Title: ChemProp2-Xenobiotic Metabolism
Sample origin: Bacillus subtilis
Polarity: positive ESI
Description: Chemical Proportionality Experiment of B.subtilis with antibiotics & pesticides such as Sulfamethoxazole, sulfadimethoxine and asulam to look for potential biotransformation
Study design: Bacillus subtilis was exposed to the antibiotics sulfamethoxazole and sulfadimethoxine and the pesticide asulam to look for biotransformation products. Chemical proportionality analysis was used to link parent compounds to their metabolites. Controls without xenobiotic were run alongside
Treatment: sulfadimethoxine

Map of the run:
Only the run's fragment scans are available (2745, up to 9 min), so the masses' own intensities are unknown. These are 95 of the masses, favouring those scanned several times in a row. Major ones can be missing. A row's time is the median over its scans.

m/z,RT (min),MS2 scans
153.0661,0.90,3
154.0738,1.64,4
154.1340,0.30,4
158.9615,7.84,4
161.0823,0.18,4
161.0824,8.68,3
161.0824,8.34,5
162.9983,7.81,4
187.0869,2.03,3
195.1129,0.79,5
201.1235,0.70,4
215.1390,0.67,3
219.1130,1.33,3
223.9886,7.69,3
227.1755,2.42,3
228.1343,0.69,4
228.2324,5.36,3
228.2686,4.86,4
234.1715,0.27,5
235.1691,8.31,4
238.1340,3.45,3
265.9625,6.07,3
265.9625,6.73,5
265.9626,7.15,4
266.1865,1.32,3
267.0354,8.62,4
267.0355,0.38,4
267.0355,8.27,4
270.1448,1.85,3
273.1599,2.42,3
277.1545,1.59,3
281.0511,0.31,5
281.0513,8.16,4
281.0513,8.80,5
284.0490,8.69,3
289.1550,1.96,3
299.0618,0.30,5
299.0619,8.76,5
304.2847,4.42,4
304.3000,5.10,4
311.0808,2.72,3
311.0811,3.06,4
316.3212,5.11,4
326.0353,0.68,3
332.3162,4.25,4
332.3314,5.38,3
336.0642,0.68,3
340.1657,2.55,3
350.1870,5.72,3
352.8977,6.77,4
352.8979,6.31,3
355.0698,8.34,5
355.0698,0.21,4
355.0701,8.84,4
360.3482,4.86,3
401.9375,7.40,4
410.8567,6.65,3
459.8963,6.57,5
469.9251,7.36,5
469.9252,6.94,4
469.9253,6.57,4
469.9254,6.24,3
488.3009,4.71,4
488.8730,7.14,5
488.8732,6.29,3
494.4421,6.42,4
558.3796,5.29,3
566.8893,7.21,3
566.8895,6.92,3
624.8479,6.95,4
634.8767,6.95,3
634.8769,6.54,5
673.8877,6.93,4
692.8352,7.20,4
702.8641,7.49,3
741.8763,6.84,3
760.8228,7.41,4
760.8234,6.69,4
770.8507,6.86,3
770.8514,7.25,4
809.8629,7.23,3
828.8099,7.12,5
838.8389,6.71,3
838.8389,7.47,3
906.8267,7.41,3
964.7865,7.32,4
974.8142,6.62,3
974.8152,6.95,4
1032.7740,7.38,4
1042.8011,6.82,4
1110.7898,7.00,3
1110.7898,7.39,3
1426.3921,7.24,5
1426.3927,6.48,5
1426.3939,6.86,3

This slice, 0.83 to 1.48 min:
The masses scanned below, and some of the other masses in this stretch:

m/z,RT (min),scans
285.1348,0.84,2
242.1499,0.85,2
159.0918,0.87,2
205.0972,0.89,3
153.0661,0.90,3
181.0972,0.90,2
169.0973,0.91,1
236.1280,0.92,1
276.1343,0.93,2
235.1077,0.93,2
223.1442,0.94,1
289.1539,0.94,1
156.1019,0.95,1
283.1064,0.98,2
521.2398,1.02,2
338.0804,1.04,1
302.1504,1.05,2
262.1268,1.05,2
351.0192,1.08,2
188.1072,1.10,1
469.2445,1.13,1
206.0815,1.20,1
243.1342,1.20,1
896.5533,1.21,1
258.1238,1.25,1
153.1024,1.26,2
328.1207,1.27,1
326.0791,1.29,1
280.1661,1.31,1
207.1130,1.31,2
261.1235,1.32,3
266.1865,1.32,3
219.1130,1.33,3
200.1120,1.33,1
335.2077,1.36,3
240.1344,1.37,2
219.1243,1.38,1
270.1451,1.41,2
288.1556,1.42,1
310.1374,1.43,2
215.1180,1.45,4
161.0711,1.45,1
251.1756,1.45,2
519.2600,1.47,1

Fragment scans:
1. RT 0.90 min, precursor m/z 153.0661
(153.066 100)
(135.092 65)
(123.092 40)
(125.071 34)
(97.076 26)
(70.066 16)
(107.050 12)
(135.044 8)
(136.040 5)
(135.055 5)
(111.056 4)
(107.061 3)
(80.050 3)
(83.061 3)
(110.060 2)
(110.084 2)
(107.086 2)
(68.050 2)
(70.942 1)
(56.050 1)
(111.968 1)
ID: Ion formula C7H9N2O2+; adduct and structure open.

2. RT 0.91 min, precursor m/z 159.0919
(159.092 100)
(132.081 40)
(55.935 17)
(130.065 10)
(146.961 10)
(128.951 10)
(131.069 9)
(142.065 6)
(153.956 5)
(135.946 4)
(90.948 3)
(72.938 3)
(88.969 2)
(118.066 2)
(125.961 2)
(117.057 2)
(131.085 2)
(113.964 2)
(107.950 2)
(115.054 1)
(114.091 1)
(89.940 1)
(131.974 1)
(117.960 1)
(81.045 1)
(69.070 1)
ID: Ion formula C10H11N2+; adduct and structure open. (p = 0.96).
Peak formulas, by exact mass:
118.066 C8H8N+ (loss of C2H3N)
130.065 C9H8N+ (loss of CH3N)
132.081 C9H10N+ (loss of HCN)
142.065 C10H8N+ (loss of NH3)
159.092 precursor

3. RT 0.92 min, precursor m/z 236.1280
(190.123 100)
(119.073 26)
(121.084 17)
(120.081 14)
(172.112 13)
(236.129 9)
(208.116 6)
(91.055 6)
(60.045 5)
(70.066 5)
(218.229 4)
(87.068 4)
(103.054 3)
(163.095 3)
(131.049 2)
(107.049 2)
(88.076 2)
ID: C13H18NO3+; most likely C13H17NO3 as [M+H]+. No structure assigned. (p = 0.97).
Peak formulas, by exact mass:
60.045 C2H6NO+
70.066 C4H8N+
91.055 C7H7+
119.073 C8H9N+•
120.081 C8H10N+
172.112 C12H14N+ (loss of CH2O2 + H2O)
190.123 C12H16NO+ (loss of CH2O2)
236.129 precursor
Structure candidates for C13H17NO3 [M+H]+, most likely first:
CC(=O)C(C)NC(Cc1ccccc1)C(=O)O (in silico) 0.19
not listed 0.81

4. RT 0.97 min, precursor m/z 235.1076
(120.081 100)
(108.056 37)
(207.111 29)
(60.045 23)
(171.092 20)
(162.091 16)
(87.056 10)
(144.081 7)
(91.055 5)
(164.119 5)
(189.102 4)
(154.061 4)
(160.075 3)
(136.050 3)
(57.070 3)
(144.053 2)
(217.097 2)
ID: [M+H]+ of C12H14N2O3; a weak lead is CYCLO(-PHE-SER), O=C1NC(Cc2ccccc2)C(=O)NC1CO or something close to it. (p = 0.53). Class: Carboxylic acids and derivatives.
Peak formulas, by exact mass:
60.045 C2H6NO+
87.056 C3H7N2O+
91.055 C7H7+
120.081 C8H10N+
144.081 C10H10N+ (loss of C2H5NO3)
162.091 C10H12NO+ (loss of C2H3NO2)
171.092 C11H11N2+ (loss of CH2O2 + H2O)

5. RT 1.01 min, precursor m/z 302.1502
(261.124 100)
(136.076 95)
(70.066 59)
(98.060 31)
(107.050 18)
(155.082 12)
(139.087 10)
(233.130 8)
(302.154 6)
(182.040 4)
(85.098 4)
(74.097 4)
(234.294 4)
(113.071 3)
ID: Tentative composition C16H20N3O3+. (p = 0.51).
Peak formulas, by exact mass:
70.066 C4H8N+
98.060 C5H8NO+
107.050 C7H7O+
136.076 C8H10NO+
139.087 C7H11N2O+
155.082 C7H11N2O2+
233.130 C13H17N2O2+ (loss of C3H3NO)
261.124 C14H17N2O3+ (loss of C2H3N)
302.154 precursor

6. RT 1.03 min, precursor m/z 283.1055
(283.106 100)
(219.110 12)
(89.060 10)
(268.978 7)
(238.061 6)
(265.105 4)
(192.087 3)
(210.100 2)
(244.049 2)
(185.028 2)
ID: Ion formula C14H16N2NaO3+; adduct and structure open. This ion alone may not settle the call.

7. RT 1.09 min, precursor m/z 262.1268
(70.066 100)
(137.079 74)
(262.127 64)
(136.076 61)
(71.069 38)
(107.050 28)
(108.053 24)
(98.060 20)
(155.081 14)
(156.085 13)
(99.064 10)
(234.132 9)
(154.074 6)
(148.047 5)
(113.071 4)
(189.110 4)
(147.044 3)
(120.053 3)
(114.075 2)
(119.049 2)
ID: [M+H]+ of C14H16N2O3: cyclo(tyrosyl-prolyl), O=C1NC(Cc2ccc(O)cc2)C(=O)N2CCCC12, or an isomer much like it. (p = 0.93) Class: Carboxylic acids and derivatives. What was isolated is the M+1 isotope of that ion.

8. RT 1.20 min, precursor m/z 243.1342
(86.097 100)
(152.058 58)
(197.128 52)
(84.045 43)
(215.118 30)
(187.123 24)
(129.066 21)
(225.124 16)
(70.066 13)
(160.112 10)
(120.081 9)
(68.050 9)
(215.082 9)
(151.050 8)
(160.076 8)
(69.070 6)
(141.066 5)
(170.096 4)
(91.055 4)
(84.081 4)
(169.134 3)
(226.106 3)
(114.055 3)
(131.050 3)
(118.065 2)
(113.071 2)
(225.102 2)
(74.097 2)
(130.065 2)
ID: C11H19N2O4+; most likely C11H18N2O4 as [M+H]+. No structure assigned. (p = 0.95).
Peak formulas, by exact mass:
68.050 C4H6N+
69.070 C5H9+
70.066 C4H8N+
84.045 C4H6NO+
86.097 C5H12N+
91.055 C7H7+
120.081 C8H10N+
129.066 C5H9N2O2+
141.066 C6H9N2O2+
152.058 C7H8N2O2+•
160.076 C10H10NO+
197.128 C10H17N2O2+ (loss of CH2O2)
225.124 C11H17N2O3+ (loss of H2O)
Structure candidates for C11H18N2O4 [M+H]+, most likely first:
3-(5-butan-2-yl-3,6-dioxopiperazin-2-yl)propanoic acid, CCC(C)C1NC(=O)C(CCC(=O)O)NC1=O 0.07
CC(C)CC1NC(=O)C(CCC(=O)O)NC1=O 0.05
not listed 0.88

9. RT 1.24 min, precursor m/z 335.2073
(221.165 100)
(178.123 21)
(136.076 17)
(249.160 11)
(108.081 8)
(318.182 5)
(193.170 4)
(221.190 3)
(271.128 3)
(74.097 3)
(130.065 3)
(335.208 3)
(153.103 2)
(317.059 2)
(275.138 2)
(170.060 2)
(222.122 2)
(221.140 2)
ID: Tentative composition C17H27N4O3+. (p = 0.76).
Peak formulas, by exact mass:
108.081 C7H10N+
136.076 C8H10NO+
178.123 C11H16NO+
221.165 C13H21N2O+
249.160 C14H21N2O2+ (loss of C3H6N2O)
318.182 C17H24N3O3+ (loss of NH3)
335.208 precursor

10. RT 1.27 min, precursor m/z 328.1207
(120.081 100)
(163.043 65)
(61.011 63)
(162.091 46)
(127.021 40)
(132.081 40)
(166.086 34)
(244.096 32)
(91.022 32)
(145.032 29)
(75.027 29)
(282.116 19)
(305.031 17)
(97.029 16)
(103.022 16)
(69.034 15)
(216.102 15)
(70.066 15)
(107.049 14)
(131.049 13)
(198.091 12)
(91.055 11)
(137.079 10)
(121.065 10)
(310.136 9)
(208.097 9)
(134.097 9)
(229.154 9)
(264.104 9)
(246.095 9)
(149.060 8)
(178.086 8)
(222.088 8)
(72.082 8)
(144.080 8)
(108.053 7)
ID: C15H22NO5S+; most likely C15H21NO5S as [M+H]+. No structure assigned. (p = 0.93).
Peak formulas, by exact mass:
61.011 C2H5S+
69.034 C4H5O+
70.066 C4H8N+
72.082 C4H10N+
75.027 C3H7S+
91.022 C3H7OS+
91.055 C7H7+
97.029 C5H5O2+
103.022 C4H7OS+
107.049 C7H7O+
120.081 C8H10N+
121.065 C8H9O+
127.021 C6H7OS+
131.049 C9H7O+
132.081 C9H10N+
134.097 C9H12N+
144.080 C10H10N+
145.032 C6H9O2S+
149.060 C9H9O2+
162.091 C10H12NO+
163.043 C6H11O3S+
166.086 C9H12NO2+
178.086 C10H12NO2+
198.091 C13H12NO+
208.097 C11H14NO3+
216.102 C13H14NO2+
246.095 C14H16NOS+
282.116 C14H20NO3S+ (loss of CH2O2)

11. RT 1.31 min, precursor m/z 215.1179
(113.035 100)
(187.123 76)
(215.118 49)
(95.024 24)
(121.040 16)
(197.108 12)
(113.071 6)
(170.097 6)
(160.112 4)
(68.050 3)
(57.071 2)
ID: Ion formula C13H15N2O+; adduct and structure open. (p = 0.99).
Peak formulas, by exact mass:
95.024 C4H3N2O+
113.071 C5H9N2O+
121.040 C6H5N2O+ (loss of C7H10)
160.112 C11H14N+ (loss of C2HNO)
170.097 C12H12N+ (loss of CH3NO)
187.123 C12H15N2+ (loss of CO)
197.108 C13H13N2+ (loss of H2O)
215.118 precursor

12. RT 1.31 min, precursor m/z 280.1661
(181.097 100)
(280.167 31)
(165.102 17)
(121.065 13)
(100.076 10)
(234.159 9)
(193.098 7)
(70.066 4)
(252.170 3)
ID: C14H22N3O3+; most likely C14H21N3O3 as [M+H]+. No structure assigned. (p = 0.90).
Peak formulas, by exact mass:
70.066 C4H8N+
100.076 C5H10NO+
121.065 C8H9O+
165.102 C9H13N2O+
181.097 C9H13N2O2+ (loss of C5H9NO)
193.098 C10H13N2O2+ (loss of C4H9NO)
280.167 precursor

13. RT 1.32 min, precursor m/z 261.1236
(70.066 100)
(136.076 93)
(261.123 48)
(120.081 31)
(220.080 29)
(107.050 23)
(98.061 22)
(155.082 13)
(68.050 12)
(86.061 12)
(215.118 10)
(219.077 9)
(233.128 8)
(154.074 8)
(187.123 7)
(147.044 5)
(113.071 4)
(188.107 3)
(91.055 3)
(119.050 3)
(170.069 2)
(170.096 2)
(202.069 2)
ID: [M+H]+ of C14H16N2O3; probably cyclo(tyrosyl-prolyl), O=C1NC(Cc2ccc(O)cc2)C(=O)N2CCCC12 or a near isomer. (p = 0.85). Class: Carboxylic acids and derivatives.
Peak formulas, by exact mass:
68.050 C4H6N+
70.066 C4H8N+
86.061 C4H8NO+
98.061 C5H8NO+
107.050 C7H7O+
113.071 C5H9N2O+
120.081 C8H10N+
136.076 C8H10NO+
147.044 C9H7O2+
155.082 C7H11N2O2+
187.123 C12H15N2+ (loss of C2H2O3)
215.118 C13H15N2O+ (loss of CH2O2)
219.077 C11H11N2O3+ (loss of C3H6)
233.128 C13H17N2O2+ (loss of CO)
261.123 precursor

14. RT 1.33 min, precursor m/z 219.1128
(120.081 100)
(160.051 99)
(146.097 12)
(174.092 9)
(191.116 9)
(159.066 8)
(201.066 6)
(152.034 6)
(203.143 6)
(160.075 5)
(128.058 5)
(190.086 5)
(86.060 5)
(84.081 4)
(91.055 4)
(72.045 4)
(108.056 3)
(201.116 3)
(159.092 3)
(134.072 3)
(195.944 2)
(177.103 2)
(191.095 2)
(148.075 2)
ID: Tentative composition C12H15N2O2+. (p = 0.51).
Peak formulas, by exact mass:
84.081 C5H10N+
86.060 C4H8NO+
120.081 C8H10N+ (loss of C4H5NO2)
146.097 C10H12N+ (loss of C2H3NO2)
160.075 C10H10NO+ (loss of C2H5NO)
174.092 C11H12NO+ (loss of CH3NO)
190.086 C11H12NO2+ (loss of CH3N)

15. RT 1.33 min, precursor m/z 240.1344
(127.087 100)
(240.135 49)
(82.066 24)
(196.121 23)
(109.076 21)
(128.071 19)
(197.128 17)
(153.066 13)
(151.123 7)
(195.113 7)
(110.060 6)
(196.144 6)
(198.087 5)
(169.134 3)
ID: Tentative composition C11H18N3O3+. (p = 0.64).
Peak formulas, by exact mass:
82.066 C5H8N+
109.076 C6H9N2+
110.060 C6H8NO+
127.087 C6H11N2O+
128.071 C6H10NO2+
151.123 C9H15N2+ (loss of C2H3NO3)
153.066 C7H9N2O2+ (loss of C4H9NO)
195.113 C10H15N2O2+ (loss of CH3NO)
196.121 C10H16N2O2+•
196.144 C10H18N3O+ (loss of CO2)
197.128 C10H17N2O2+ (loss of HNCO)
198.087 C8H12N3O3+ (loss of C3H6)
240.135 precursor

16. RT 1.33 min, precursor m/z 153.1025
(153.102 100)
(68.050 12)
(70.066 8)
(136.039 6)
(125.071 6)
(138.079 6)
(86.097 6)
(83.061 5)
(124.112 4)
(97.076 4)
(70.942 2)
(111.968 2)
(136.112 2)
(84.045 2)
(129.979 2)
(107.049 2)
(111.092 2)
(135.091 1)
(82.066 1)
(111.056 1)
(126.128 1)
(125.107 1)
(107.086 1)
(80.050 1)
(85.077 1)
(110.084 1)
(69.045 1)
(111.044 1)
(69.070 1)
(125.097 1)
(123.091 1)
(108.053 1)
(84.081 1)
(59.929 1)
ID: C8H13N2O+; most likely C8H12N2O as [M+H]+. No structure assigned. (p = 0.77).
Peak formulas, by exact mass:
68.050 C4H6N+ (loss of C4H7NO)
69.045 C3H5N2+ (loss of C5H8O)
69.070 C5H9+ (loss of C3H4N2O)
70.066 C4H8N+ (loss of C4H5NO)
80.050 C5H6N+ (loss of C3H7NO)
82.066 C5H8N+ (loss of C3H5NO)
83.061 C4H7N2+ (loss of C4H6O)
84.045 C4H6NO+ (loss of C4H7N)
84.081 C5H10N+ (loss of C3H3NO)
85.077 C4H9N2+ (loss of C4H4O)
86.097 C5H12N+ (loss of C3HNO)
97.076 C5H9N2+ (loss of C3H4O)
107.049 C7H7O+ (loss of CH6N2)
111.056 C5H7N2O+ (loss of C3H6)
111.092 C6H11N2+ (loss of C2H2O)
123.091 C7H11N2+ (loss of CH2O)
125.071 C6H9N2O+ (loss of C2H4)
125.107 C7H13N2+ (loss of CO)
135.091 C8H11N2+ (loss of H2O)
138.079 C7H10N2O+•
153.102 precursor

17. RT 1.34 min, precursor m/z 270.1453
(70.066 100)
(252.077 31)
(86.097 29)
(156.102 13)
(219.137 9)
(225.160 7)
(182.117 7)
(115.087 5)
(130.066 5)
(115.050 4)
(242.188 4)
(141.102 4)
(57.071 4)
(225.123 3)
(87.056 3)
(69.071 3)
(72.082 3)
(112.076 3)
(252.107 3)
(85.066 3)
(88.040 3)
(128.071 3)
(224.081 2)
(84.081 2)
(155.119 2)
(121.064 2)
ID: Tentative composition C12H20N3O4+. (p = 0.51).
Peak formulas, by exact mass:
57.071 C4H9+
70.066 C4H8N+
86.097 C5H12N+
115.050 C4H7N2O2+
115.087 C5H11N2O+
130.066 C9H8N+
141.102 C7H13N2O+
156.102 C8H14NO2+
182.117 C10H16NO2+ (loss of C2H4N2O2)

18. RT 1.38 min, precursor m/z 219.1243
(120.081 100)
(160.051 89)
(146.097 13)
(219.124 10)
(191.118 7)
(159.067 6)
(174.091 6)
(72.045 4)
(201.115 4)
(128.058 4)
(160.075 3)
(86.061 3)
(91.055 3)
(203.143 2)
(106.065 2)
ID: Ion formula C11H15N4O+; adduct and structure open. (p = 0.98).
Peak formulas, by exact mass:
72.045 C3H6NO+
120.081 C8H10N+ (loss of C3H5N3O)
146.097 C10H12N+ (loss of CH3N3O)
159.067 C8H7N4+ (loss of C3H8O)
160.051 C8H6N3O+ (loss of C3H9N)
219.124 precursor

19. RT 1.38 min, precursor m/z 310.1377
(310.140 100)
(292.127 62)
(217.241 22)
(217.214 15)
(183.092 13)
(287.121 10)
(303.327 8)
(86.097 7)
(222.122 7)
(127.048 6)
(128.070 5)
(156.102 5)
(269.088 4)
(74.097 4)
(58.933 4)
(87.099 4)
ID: Tentative composition C12H21N3NaO5+. A better scan would help confirm this. (p = 0.81).
Peak formulas, by exact mass:
74.097 C4H12N+
86.097 C5H12N+
127.048 C3H8N2NaO2+
128.070 C6H10NO2+
156.102 C8H14NO2+
222.122 C9H17N3NaO2+ (loss of C3H4O3)
292.127 C12H19N3NaO4+ (loss of H2O)
310.140 precursor

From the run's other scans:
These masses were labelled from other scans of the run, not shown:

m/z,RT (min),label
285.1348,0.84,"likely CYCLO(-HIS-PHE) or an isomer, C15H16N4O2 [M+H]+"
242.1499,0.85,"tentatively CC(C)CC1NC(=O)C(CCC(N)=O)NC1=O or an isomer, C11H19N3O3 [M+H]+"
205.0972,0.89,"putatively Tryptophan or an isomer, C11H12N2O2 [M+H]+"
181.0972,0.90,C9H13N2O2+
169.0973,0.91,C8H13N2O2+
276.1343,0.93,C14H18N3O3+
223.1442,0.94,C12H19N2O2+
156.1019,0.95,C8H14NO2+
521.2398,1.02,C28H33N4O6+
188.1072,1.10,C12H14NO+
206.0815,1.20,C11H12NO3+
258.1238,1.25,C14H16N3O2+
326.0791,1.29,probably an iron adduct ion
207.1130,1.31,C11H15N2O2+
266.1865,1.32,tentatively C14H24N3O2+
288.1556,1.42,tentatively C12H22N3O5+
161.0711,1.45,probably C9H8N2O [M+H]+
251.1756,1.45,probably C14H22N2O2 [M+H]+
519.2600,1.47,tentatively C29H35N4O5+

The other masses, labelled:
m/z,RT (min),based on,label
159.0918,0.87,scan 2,C10H11N2+
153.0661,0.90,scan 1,probably C7H9N2O2+
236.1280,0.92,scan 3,probably C13H17NO3 [M+H]+
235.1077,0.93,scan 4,"tentatively CYCLO(-PHE-SER) or an isomer, C12H14N2O3 [M+H]+"
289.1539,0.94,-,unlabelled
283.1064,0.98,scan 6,probably C14H16N2NaO3+
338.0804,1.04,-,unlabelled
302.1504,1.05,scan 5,tentatively C16H20N3O3+
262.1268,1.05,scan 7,perhaps an isotope peak of C14H17N2O3+
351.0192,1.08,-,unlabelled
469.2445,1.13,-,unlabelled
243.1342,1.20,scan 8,probably C11H18N2O4 [M+H]+
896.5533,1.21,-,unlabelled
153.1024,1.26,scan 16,probably C8H12N2O [M+H]+
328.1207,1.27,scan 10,probably C15H21NO5S [M+H]+
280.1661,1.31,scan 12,probably C14H21N3O3 [M+H]+
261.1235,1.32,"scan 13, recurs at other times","likely cyclo(tyrosyl-prolyl) or an isomer, C14H16N2O3 [M+H]+ (perhaps background, or a peak's tail)"
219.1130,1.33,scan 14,tentatively C12H15N2O2+
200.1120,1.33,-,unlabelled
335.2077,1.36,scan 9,tentatively C17H27N4O3+
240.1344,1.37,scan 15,tentatively C11H18N3O3+
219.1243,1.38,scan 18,C11H15N4O+
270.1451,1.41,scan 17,tentatively C12H20N3O4+
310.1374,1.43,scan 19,tentatively C12H21N3NaO5+
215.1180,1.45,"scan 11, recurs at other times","C13H15N2O+ (perhaps background, or a peak's tail)"